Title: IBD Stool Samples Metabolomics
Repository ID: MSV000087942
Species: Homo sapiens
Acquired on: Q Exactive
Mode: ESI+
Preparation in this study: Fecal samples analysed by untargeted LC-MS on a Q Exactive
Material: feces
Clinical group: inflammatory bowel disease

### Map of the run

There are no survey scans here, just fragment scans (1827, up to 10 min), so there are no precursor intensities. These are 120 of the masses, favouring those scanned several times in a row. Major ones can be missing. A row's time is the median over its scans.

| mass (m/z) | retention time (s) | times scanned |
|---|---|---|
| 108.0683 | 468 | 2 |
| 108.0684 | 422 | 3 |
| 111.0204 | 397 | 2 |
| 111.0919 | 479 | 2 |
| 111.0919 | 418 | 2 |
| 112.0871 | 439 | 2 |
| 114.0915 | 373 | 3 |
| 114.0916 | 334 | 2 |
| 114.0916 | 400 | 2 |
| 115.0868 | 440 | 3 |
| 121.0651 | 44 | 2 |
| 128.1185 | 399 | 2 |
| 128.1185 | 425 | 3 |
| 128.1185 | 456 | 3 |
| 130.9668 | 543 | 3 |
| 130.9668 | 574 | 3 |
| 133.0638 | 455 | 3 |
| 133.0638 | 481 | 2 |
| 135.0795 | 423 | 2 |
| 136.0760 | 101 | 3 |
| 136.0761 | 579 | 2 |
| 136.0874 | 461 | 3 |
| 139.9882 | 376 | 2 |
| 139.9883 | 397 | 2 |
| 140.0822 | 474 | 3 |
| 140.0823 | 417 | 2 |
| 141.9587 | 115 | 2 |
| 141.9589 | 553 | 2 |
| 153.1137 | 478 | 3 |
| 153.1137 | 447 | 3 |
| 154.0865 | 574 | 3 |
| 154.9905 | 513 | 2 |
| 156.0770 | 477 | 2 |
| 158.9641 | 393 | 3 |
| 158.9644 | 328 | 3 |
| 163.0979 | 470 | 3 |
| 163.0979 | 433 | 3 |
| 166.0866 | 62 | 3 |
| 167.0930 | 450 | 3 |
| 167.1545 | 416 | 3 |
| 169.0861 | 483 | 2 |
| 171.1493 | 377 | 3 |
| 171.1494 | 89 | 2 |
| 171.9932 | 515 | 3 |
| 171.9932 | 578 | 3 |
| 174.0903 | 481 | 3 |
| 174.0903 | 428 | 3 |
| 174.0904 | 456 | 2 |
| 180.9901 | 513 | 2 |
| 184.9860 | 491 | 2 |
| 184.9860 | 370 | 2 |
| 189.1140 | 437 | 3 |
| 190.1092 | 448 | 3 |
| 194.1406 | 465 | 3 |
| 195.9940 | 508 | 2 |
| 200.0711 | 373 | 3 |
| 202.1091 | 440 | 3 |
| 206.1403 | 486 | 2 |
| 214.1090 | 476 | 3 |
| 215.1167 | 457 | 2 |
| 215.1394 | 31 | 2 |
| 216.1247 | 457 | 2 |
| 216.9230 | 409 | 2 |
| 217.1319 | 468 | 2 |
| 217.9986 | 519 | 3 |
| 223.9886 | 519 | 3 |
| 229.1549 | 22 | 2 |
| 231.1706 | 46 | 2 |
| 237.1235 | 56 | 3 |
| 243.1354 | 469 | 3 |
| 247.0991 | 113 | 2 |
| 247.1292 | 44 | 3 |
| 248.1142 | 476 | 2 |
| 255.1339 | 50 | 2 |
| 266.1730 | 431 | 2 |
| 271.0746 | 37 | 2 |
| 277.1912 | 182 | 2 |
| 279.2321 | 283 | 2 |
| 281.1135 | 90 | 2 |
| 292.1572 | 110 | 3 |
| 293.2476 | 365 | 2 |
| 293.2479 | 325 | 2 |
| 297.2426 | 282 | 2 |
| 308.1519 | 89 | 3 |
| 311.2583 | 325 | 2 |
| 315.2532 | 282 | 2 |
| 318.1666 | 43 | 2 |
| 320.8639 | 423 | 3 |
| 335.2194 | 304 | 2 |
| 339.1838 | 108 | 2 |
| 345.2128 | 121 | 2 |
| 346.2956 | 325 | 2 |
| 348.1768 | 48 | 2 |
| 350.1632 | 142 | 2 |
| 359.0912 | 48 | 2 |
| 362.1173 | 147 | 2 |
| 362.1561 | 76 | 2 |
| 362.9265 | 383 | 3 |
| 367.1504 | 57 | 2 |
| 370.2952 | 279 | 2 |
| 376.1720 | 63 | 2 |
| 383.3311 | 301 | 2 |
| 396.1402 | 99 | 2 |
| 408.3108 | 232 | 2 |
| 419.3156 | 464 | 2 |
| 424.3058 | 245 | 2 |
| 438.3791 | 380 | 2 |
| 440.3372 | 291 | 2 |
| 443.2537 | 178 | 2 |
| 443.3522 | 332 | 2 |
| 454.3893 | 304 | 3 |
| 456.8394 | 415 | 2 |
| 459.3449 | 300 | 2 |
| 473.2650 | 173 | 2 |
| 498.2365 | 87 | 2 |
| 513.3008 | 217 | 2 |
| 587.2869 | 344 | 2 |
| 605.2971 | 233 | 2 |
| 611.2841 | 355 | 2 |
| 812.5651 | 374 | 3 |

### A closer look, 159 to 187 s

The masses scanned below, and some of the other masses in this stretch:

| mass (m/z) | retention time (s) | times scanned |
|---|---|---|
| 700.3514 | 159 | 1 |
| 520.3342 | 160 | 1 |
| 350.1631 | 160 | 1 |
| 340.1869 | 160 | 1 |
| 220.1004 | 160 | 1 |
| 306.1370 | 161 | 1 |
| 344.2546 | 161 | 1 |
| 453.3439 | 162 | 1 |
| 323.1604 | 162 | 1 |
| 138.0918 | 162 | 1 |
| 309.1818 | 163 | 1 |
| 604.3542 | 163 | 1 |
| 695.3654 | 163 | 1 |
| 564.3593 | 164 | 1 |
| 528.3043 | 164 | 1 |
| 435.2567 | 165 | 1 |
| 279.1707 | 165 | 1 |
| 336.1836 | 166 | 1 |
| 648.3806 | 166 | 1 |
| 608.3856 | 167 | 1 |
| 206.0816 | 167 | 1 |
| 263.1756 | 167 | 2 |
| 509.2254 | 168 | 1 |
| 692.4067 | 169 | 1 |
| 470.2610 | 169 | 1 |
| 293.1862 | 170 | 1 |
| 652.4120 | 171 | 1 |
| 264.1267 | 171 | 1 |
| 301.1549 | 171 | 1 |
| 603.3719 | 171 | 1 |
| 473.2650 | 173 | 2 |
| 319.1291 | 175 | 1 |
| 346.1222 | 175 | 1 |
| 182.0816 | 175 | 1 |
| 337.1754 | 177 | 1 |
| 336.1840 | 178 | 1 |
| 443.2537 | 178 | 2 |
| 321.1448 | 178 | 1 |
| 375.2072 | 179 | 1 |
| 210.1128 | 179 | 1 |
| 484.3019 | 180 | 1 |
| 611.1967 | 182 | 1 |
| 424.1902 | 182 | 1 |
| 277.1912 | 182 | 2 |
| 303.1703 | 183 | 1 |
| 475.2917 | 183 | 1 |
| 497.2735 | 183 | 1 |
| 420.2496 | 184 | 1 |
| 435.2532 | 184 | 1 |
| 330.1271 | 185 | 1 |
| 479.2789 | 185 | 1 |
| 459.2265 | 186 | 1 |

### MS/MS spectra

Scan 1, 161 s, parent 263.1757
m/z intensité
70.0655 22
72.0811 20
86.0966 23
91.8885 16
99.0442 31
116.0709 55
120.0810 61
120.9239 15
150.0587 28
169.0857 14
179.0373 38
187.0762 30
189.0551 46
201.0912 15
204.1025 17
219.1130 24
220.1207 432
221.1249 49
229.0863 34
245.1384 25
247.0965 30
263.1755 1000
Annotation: Composition C15H23N2O2+; not identified further.
Fragment ions: 70.0655 C4H8N+; 72.0811 C4H10N+; 86.0966 C5H12N+; 99.0442 C5H7O2+; 116.0709 C5H10NO2+; 120.0810 C8H10N+; 219.1130 C12H15N2O2+ (loss of C3H8); 220.1207 C12H16N2O2+•; 263.1755 C15H23N2O2+ (precursor)

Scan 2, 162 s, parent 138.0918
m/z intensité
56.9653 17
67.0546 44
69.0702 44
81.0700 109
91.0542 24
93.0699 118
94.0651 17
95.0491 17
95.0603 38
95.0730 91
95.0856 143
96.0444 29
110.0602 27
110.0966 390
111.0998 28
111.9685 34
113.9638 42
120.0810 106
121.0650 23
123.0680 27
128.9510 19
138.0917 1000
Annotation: Composition C8H12NO+; not identified further.
Fragment ions: 67.0546 C5H7+ (loss of C3H5NO); 69.0702 C5H9+ (loss of C3H3NO); 81.0700 C6H9+ (loss of C2H3NO); 91.0542 C7H7+ (loss of CH5NO); 93.0699 C7H9+ (loss of CH3NO); 94.0651 C6H8N+ (loss of C2H4O); 95.0491 C6H7O+ (loss of C2H5N); 95.0856 C7H11+ (loss of HNCO); 96.0444 C5H6NO+ (loss of C3H6); 110.0602 C6H8NO+ (loss of C2H4); 110.0966 C7H12N+ (loss of CO); 120.0810 C8H10N+ (loss of H2O); 121.0650 C8H9O+ (loss of NH3); 138.0917 C8H12NO+ (precursor)

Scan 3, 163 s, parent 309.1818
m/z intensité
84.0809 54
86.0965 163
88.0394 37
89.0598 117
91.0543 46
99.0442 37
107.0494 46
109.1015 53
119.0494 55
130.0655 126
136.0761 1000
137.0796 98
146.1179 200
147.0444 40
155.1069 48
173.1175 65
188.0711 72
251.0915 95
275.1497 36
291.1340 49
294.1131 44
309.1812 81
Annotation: Likely formula C16H24N2O4 ([M+H]+, ion C16H25N2O4+). Class: Carboxylic acids and derivatives.
Fragment ions: 84.0809 C5H10N+; 86.0965 C5H12N+; 91.0543 C7H7+; 107.0494 C7H7O+; 109.1015 C8H13+; 119.0494 C8H7O+; 130.0655 C9H8N+; 136.0761 C8H10NO+; 146.1179 C7H16NO2+; 147.0444 C9H7O2+; 155.1069 C9H15O2+; 173.1175 C9H17O3+; 309.1812 C16H25N2O4+ (precursor)
Candidates for C16H24N2O4 [M+H]+, with the chance of each: COC(=O)C(CC(C)C)NC(=O)C(N)Cc1ccc(O)cc1 (in silico): 7%; CCC(C)C(NC(=O)C(N)Cc1ccc(O)cc1)C(=O)OC (in silico): 4%; something else: 89%

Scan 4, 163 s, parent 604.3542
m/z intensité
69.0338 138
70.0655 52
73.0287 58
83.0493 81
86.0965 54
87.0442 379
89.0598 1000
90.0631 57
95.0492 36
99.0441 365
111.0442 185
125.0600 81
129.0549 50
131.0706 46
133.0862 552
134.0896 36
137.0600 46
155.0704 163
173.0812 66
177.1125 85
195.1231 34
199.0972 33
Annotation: Likely formula C26H50O14 ([M+NH4]+, ion C26H54NO14+).
Fragment ions: 69.0338 C4H5O+; 73.0287 C3H5O2+; 83.0493 C5H7O+; 87.0442 C4H7O2+; 89.0598 C4H9O2+; 99.0441 C5H7O2+; 111.0442 C6H7O2+; 125.0600 C7H9O2+; 129.0549 C6H9O3+; 131.0706 C6H11O3+; 133.0862 C6H13O3+; 137.0600 C8H9O2+; 155.0704 C8H11O3+; 173.0812 C8H13O4+; 177.1125 C8H17O4+

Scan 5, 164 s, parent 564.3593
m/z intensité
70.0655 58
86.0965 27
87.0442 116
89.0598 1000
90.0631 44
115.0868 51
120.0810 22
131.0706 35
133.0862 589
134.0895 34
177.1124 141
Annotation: Composition C24H54NO13+; not identified further. Class: Organooxygen compounds.
Fragment ions: 87.0442 C4H7O2+; 89.0598 C4H9O2+; 133.0862 C6H13O3+; 177.1124 C8H17O4+

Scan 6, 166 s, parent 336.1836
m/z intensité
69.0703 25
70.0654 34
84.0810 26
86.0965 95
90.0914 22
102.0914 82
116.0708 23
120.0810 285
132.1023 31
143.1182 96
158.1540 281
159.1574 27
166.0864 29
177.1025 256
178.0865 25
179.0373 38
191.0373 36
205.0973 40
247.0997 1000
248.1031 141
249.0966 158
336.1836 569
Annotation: Level 3: C18H26ClN3O | [M+H]+ | Hydroxychloroquine or isomer | CCN(CCO)CCCC(C)Nc1ccnc2cc(Cl)ccc12. (Quinolines and derivatives).
Fragment ions: 69.0703 C5H9+; 84.0810 C5H10N+; 90.0914 C4H12NO+; 102.0914 C5H12NO+; 158.1540 C9H20NO+; 179.0373 C9H8ClN2+; 191.0373 C10H8ClN2+; 247.0997 C14H16ClN2+ (loss of C4H11NO); 336.1836 C18H27ClN3O+ (precursor)

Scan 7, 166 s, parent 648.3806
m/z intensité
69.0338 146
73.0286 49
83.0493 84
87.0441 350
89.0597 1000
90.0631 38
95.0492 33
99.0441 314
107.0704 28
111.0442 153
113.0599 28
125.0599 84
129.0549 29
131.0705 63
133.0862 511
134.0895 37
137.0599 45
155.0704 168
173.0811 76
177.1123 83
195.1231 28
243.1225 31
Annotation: Likely formula C28H54O15 ([M+NH4]+, ion C28H58NO15+).
Fragment ions: 69.0338 C4H5O+; 73.0286 C3H5O2+; 83.0493 C5H7O+; 87.0441 C4H7O2+; 89.0597 C4H9O2+; 99.0441 C5H7O2+; 111.0442 C6H7O2+; 125.0599 C7H9O2+; 131.0705 C6H11O3+; 133.0862 C6H13O3+; 137.0599 C8H9O2+; 155.0704 C8H11O3+; 173.0811 C8H13O4+; 177.1123 C8H17O4+
Candidates for C28H54O15 [M+NH4]+, with the chance of each: OCCOCCOCCOCCOCCOCCOC1COC2C(OCCOCCOCCOCCOCCO)COC12 (in silico): 14%; something else: 86%

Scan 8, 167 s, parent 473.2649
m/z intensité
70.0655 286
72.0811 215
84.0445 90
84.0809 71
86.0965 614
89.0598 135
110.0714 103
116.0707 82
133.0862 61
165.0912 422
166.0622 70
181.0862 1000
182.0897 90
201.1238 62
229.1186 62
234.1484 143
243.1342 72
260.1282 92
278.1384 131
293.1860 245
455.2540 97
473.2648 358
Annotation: Likely formula C26H36N2O6 ([M+H]+, ion C26H37N2O6+).
Fragment ions: 70.0655 C4H8N+; 72.0811 C4H10N+; 84.0445 C4H6NO+; 84.0809 C5H10N+; 86.0965 C5H12N+; 116.0707 C5H10NO2+; 165.0912 C10H13O2+; 181.0862 C10H13O3+; 201.1238 C9H17N2O3+; 229.1186 C10H17N2O4+; 234.1484 C14H20NO2+; 243.1342 C11H19N2O4+; 260.1282 C15H18NO3+; 278.1384 C15H20NO4+; 293.1860 C16H25N2O3+; 455.2540 C26H35N2O5+ (loss of H2O); 473.2648 C26H37N2O6+ (precursor)

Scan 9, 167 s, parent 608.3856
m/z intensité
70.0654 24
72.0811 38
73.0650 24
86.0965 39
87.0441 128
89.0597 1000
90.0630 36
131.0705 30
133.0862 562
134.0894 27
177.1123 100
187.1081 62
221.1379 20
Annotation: Formula C26H54O14, ion [M+NH4]+. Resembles HO-PEG13-OH (OCCOCCOCCOCCOCCOCCOCCOCCOCCOCCOCCOCCOCCO) but not peak for peak; possibly an isomer.
Fragment ions: 73.0650 C4H9O+; 87.0441 C4H7O2+; 89.0597 C4H9O2+; 133.0862 C6H13O3+; 177.1123 C8H17O4+; 221.1379 C10H21O5+

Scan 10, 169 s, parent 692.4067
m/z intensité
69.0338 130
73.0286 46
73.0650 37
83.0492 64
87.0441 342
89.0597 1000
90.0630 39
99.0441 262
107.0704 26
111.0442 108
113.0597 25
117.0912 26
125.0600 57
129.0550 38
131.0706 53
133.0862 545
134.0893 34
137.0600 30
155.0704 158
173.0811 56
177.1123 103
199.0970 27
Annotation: Likely formula C30H58O16 ([M+NH4]+, ion C30H62NO16+).
Fragment ions: 69.0338 C4H5O+; 73.0286 C3H5O2+; 83.0492 C5H7O+; 87.0441 C4H7O2+; 89.0597 C4H9O2+; 99.0441 C5H7O2+; 111.0442 C6H7O2+; 125.0600 C7H9O2+; 131.0706 C6H11O3+; 133.0862 C6H13O3+; 155.0704 C8H11O3+; 173.0811 C8H13O4+; 177.1123 C8H17O4+

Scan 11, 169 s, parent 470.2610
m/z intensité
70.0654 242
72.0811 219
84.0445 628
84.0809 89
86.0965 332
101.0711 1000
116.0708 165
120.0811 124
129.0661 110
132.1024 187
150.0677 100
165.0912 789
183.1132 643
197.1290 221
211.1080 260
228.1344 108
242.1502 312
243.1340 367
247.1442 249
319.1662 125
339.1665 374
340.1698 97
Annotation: Likely formula C21H35N5O7 ([M+H]+, ion C21H36N5O7+). Class: Polypeptides.
Fragment ions: 70.0654 C4H8N+; 72.0811 C4H10N+; 84.0445 C4H6NO+; 84.0809 C5H10N+; 86.0965 C5H12N+; 101.0711 C4H9N2O+; 116.0708 C5H10NO2+; 120.0811 C8H10N+; 129.0661 C5H9N2O2+; 132.1024 C6H14NO2+; 165.0912 C10H13O2+; 183.1132 C9H15N2O2+; 197.1290 C10H17N2O2+; 211.1080 C10H15N2O3+; 228.1344 C10H18N3O3+; 242.1502 C11H20N3O3+; 243.1340 C11H19N2O4+; 247.1442 C14H19N2O2+; 319.1662 C17H23N2O4+; 339.1665 C15H23N4O5+

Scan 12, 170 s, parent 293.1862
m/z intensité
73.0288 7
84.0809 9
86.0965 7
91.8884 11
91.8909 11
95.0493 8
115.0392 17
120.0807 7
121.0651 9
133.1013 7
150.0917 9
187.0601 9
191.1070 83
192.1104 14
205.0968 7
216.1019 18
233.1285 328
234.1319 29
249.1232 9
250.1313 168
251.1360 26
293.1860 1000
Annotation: Composition C16H25N2O3+; not identified further.
Fragment ions: 115.0392 C5H7O3+; 191.1070 C12H15O2+; 216.1019 C13H14NO2+; 233.1285 C13H17N2O2+ (loss of C3H8O); 250.1313 C13H18N2O3+•; 293.1860 C16H25N2O3+ (precursor)

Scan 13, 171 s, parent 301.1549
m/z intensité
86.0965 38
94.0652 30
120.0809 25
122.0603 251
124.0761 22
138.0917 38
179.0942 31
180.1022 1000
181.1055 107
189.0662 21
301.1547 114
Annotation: Composition C17H21N2O3+; not identified further.
Fragment ions: 122.0603 C7H8NO+; 180.1022 C10H14NO2+; 301.1547 C17H21N2O3+ (precursor)

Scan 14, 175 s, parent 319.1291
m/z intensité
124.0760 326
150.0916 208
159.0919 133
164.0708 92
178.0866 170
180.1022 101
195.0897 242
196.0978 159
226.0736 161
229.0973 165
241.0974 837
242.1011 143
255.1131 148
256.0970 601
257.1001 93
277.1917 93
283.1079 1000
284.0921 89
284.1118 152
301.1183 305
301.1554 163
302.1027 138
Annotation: Likely formula C16H18N2O5 ([M+H]+, ion C16H19N2O5+).
Fragment ions: 124.0760 C7H10NO+; 150.0916 C9H12NO+; 159.0919 C10H11N2+; 164.0708 C9H10NO2+; 178.0866 C10H12NO2+; 180.1022 C10H14NO2+; 195.0897 C10H13NO3+•; 196.0978 C10H14NO3+; 226.0736 C13H10N2O2+•; 229.0973 C13H13N2O2+ (loss of C3H6O3); 241.0974 C14H13N2O2+ (loss of C2H6O3); 255.1131 C15H15N2O2+ (loss of CH2O2 + H2O); 256.0970 C15H14NO3+ (loss of CH5NO2); 283.1079 C16H15N2O3+ (loss of 2 H2O); 284.0921 C16H14NO4+ (loss of H2O + NH3); 301.1183 C16H17N2O4+ (loss of H2O); 302.1027 C16H16NO5+ (loss of NH3)
Candidates for C16H18N2O5 [M+H]+, with the chance of each: C=CC1=C(C)C(=O)NC1(O)C=C1NC(=O)C(CCC(=O)O)=C1C: 14%; C=CC1=C(C)C(O)(C=C2NC(=O)C(CCC(=O)O)=C2C)NC1=O: 4%; C=CC1=C(C)C(=O)NC1=CC1(O)NC(=O)C(CCC(=O)O)=C1C: 4%; something else: 78%

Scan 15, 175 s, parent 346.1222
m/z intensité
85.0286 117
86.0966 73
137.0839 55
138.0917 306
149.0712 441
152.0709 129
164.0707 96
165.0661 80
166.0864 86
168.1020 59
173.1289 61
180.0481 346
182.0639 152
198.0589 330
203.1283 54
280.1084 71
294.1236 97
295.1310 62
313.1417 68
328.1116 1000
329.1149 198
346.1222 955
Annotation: [M+H]+ of C17H19N3O3S; a weak lead is COc1ccc2nc(SCc3ncc(CO)c(OC)c3C)[nH]c2c1 or something close to it. Class: Benzimidazoles.
Fragment ions: 85.0286 C4H5O2+; 86.0966 C5H12N+; 138.0917 C8H12NO+; 149.0712 C8H9N2O+; 152.0709 C8H10NO2+; 164.0707 C9H10NO2+; 165.0661 C8H9N2O2+; 166.0864 C9H12NO2+; 168.1020 C9H14NO2+; 180.0481 C9H10NOS+; 182.0639 C9H12NOS+; 198.0589 C9H12NO2S+; 280.1084 C16H14N3O2+; 294.1236 C17H16N3O2+; 328.1116 C17H18N3O2S+ (loss of H2O); 346.1222 C17H20N3O3S+ (precursor)
Candidates for C17H19N3O3S [M+H]+, with the chance of each: COc1ccc2nc(SCc3ncc(CO)c(OC)c3C)[nH]c2c1: 38%; COc1ccc2nc(SCc3ncc(C)c(OC)c3CO)[nH]c2c1 (in silico): 5%; something else: 57%

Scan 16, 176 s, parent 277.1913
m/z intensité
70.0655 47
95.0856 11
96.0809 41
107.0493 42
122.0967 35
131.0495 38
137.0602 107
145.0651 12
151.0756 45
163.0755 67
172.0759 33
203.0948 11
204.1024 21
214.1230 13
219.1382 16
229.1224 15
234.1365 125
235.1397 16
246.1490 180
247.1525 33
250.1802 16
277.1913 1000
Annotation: Likely formula C16H24N2O2 ([M+H]+, ion C16H25N2O2+). Class: Phenols.
Fragment ions: 70.0655 C4H8N+; 95.0856 C7H11+; 96.0809 C6H10N+; 107.0493 C7H7O+; 122.0967 C8H12N+; 131.0495 C9H7O+; 137.0602 C8H9O2+; 145.0651 C10H9O+; 151.0756 C9H11O2+; 163.0755 C10H11O2+; 204.1024 C12H14NO2+ (loss of C4H11N); 214.1230 C14H16NO+; 219.1382 C14H19O2+ (loss of C2H6N2); 234.1365 C13H18N2O2+•; 246.1490 C15H20NO2+ (loss of CH5N); 250.1802 C15H24NO2+ (loss of HCN); 277.1913 C16H25N2O2+ (precursor)
Candidates for C16H24N2O2 [M+H]+, with the chance of each: CNCCCC(C#N)(c1ccc(O)c(OC)c1)C(C)C: 49%; CCCC(C#N)(CCCNC)c1ccc(O)c(OC)c1: 11%; something else: 40%

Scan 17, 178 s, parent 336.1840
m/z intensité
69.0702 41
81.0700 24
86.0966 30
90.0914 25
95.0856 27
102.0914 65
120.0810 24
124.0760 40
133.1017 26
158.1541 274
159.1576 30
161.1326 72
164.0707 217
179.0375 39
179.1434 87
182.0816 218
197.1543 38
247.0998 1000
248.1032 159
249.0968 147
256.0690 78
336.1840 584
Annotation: Level 3: C18H26ClN3O | [M+H]+ | Hydroxychloroquine or isomer | CCN(CCO)CCCC(C)Nc1ccnc2cc(Cl)ccc12. (Organoheterocyclic compounds > Quinolines and derivatives).
Fragment ions: 69.0702 C5H9+; 90.0914 C4H12NO+; 102.0914 C5H12NO+; 158.1541 C9H20NO+; 179.0375 C9H8ClN2+; 247.0998 C14H16ClN2+ (loss of C4H11NO); 336.1840 C18H27ClN3O+ (precursor)

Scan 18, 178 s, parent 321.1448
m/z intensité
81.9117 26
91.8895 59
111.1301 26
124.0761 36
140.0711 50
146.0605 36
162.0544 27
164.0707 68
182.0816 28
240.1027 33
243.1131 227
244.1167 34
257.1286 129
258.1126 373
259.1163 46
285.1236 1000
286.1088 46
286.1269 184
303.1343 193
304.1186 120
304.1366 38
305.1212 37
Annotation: Likely formula C16H20N2O5 ([M+H]+, ion C16H21N2O5+).
Fragment ions: 140.0711 C7H10NO2+; 164.0707 C9H10NO2+; 243.1131 C14H15N2O2+ (loss of C2H6O3); 257.1286 C15H17N2O2+ (loss of CH2O2 + H2O); 258.1126 C15H16NO3+ (loss of CH5NO2); 285.1236 C16H17N2O3+ (loss of 2 H2O); 286.1088 C16H16NO4+ (loss of H2O + NH3); 303.1343 C16H19N2O4+ (loss of H2O); 304.1186 C16H18NO5+ (loss of NH3)

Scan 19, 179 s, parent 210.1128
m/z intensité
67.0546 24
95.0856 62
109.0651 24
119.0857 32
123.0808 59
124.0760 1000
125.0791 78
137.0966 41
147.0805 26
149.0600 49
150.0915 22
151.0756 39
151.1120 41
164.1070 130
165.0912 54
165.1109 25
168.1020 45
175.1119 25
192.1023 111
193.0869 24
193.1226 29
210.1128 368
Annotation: Likely formula C11H15NO3 ([M+H]+, ion C11H16NO3+).
Fragment ions: 95.0856 C7H11+; 123.0808 C8H11O+ (loss of C3H5NO2); 124.0760 C7H10NO+ (loss of C4H6O2); 137.0966 C9H13O+ (loss of C2H3NO2); 149.0600 C9H9O2+ (loss of C2H7NO); 151.1120 C10H15O+ (loss of CHNO2); 164.1070 C10H14NO+ (loss of CH2O2); 165.0912 C10H13O2+ (loss of CH3NO); 168.1020 C9H14NO2+ (loss of C2H2O); 192.1023 C11H14NO2+ (loss of H2O); 210.1128 C11H16NO3+ (precursor)

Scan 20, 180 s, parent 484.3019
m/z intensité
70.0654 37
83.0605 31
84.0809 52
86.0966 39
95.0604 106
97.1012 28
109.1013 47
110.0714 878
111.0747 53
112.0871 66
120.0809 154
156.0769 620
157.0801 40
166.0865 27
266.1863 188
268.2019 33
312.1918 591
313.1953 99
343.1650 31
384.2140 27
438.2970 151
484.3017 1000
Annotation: Best ion formula, uncertain: C24H42N3O7+.
Fragment ions: 70.0654 C4H8N+; 84.0809 C5H10N+; 86.0966 C5H12N+; 95.0604 C5H7N2+; 109.1013 C8H13+; 110.0714 C5H8N3+; 112.0871 C5H10N3+; 120.0809 C8H10N+; 156.0769 C6H10N3O2+; 266.1863 C14H24N3O2+; 312.1918 C15H26N3O4+; 438.2970 C23H40N3O5+ (loss of CH2O2); 484.3017 C24H42N3O7+ (precursor)

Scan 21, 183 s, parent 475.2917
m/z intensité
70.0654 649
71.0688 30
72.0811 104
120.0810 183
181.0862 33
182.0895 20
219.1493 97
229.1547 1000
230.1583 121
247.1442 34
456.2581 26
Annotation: Composition C25H39N4O5+; not identified further. Class: Polypeptides.
Fragment ions: 70.0654 C4H8N+; 72.0811 C4H10N+; 120.0810 C8H10N+; 219.1493 C13H19N2O+; 229.1547 C11H21N2O3+

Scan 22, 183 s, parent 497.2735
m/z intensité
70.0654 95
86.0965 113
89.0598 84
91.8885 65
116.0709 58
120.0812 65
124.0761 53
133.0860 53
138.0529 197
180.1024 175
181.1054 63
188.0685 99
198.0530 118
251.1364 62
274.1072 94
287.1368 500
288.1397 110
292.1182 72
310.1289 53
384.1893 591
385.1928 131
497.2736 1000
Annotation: Likely formula C25H38N4O5 ([M+Na]+, ion C25H38N4NaO5+). Class: Polypeptides.
Fragment ions: 70.0654 C4H8N+; 86.0965 C5H12N+; 116.0709 C5H10NO2+; 120.0812 C8H10N+; 124.0761 C7H10NO+; 138.0529 C5H9NNaO2+; 180.1024 C10H14NO2+; 188.0685 C9H11NNaO2+; 198.0530 C10H9NNaO2+; 274.1072 C15H16NO4+; 287.1368 C14H20N2NaO3+; 292.1182 C15H18NO5+; 384.1893 C19H27N3NaO4+; 497.2736 C25H38N4NaO5+ (precursor)
Candidates for C25H38N4O5 [M+Na]+, with the chance of each: CCC(C)C(NC(=O)C1CCCN1C(=O)C(Cc1ccccc1)NC(=O)C(N)C(C)C)C(=O)O (in silico): 7%; CC(C)CC(NC(=O)C1CCCN1C(=O)C(Cc1ccccc1)NC(=O)C(N)C(C)C)C(=O)O (in silico): 6%; something else: 87%

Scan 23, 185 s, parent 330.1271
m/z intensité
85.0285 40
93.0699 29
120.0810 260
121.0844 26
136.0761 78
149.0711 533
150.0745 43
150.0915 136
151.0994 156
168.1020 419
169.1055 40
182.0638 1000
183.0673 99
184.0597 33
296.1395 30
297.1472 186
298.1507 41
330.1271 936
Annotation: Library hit: Ufiprazole; C17H19N3O2S; [M+H]+; COc1ccc2nc(SCc3ncc(C)c(OC)c3C)[nH]c2c1. (Organoheterocyclic compounds / Benzimidazoles).
Fragment ions: 120.0810 C8H10N+; 136.0761 C8H10NO+ (*c1ncc(C)c(OC)c1C); 149.0711 C8H9N2O+ (*c1nc2ccc(OC)cc2[nH]1); 150.0915 C9H12NO+ (*Cc1ncc(C)c(OC)c1C); 151.0994 C9H13NO+•; 168.1020 C9H14NO2+; 182.0638 C9H12NOS+ (*SCc1ncc(C)c(OC)c1C); 297.1472 C17H19N3O2+•; 330.1271 C17H20N3O2S+ (precursor)

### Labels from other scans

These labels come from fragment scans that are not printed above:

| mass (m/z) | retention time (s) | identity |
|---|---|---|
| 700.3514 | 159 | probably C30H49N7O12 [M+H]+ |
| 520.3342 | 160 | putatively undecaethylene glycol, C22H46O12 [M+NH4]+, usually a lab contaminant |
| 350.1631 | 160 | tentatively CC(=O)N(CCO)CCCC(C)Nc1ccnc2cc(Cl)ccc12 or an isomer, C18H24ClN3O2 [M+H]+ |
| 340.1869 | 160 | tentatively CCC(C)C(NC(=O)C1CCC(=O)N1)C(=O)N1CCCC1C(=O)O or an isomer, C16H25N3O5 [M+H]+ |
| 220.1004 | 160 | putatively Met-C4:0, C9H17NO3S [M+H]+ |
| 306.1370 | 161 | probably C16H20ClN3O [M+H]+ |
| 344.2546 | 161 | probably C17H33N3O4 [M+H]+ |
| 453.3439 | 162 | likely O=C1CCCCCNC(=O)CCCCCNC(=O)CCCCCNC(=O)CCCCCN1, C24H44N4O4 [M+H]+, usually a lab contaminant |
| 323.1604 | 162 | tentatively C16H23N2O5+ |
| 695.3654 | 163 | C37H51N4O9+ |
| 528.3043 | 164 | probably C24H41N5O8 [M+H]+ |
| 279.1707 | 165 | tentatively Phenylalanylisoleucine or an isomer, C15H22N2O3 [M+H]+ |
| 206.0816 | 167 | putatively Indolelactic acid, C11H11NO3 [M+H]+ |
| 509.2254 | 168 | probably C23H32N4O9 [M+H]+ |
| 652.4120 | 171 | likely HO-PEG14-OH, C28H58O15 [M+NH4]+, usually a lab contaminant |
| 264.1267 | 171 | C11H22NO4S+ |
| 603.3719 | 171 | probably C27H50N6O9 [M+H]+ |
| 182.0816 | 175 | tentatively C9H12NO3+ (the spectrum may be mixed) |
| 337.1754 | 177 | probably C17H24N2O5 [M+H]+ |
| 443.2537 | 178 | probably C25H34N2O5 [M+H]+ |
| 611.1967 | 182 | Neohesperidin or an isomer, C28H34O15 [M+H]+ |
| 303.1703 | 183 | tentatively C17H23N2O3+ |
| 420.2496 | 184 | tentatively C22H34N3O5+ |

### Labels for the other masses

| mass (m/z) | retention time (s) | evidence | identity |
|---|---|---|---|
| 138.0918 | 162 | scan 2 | C8H12NO+ |
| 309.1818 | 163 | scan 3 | probably C16H24N2O4 [M+H]+ |
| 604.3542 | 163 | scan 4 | probably C26H50O14 [M+NH4]+, in a PEG-type series, so probably a contaminant |
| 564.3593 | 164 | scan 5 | C24H54NO13+ |
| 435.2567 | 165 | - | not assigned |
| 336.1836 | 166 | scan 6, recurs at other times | tentatively Hydroxychloroquine or an isomer, C18H26ClN3O [M+H]+ (perhaps background, or a peak's tail) |
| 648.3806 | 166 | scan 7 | probably C28H54O15 [M+NH4]+, in a PEG-type series, so probably a contaminant |
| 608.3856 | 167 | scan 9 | tentatively HO-PEG13-OH or an isomer, C26H54O14 [M+NH4]+, usually a lab contaminant |
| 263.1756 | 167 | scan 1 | C15H23N2O2+ |
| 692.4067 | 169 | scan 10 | probably C30H58O16 [M+NH4]+, in a PEG-type series, so probably a contaminant |
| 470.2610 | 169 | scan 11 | probably C21H35N5O7 [M+H]+ |
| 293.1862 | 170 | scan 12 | C16H25N2O3+ |
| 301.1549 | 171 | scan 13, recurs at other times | C17H21N2O3+ (perhaps background, or a peak's tail) |
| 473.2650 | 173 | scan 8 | probably C26H36N2O6 [M+H]+ |
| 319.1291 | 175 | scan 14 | probably C16H18N2O5 [M+H]+ |
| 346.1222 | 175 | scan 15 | tentatively COc1ccc2nc(SCc3ncc(CO)c(OC)c3C)[nH]c2c1 or an isomer, C17H19N3O3S [M+H]+ |
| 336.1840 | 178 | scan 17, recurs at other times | tentatively Hydroxychloroquine or an isomer, C18H26ClN3O [M+H]+ (perhaps background, or a peak's tail) |
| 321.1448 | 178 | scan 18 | probably C16H20N2O5 [M+H]+ |
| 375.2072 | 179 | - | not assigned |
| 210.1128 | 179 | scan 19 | probably C11H15NO3 [M+H]+ |
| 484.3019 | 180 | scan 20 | tentatively C24H42N3O7+ |
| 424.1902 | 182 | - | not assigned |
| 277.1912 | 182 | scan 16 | probably C16H24N2O2 [M+H]+ |
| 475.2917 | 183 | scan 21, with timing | probably [M+H]+ of the molecule that gives 497.2735 (C25H38N4O5) |
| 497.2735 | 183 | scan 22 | probably C25H38N4O5 [M+Na]+ |
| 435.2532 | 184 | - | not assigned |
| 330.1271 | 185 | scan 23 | putatively Ufiprazole, C17H19N3O2S [M+H]+ |
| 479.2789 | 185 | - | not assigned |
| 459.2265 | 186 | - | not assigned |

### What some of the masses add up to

- At 183 s, 2 masses probably come from one molecule, C25H38N4O5: 497.2735 [M+Na]+ and 475.2917 [M+H]+.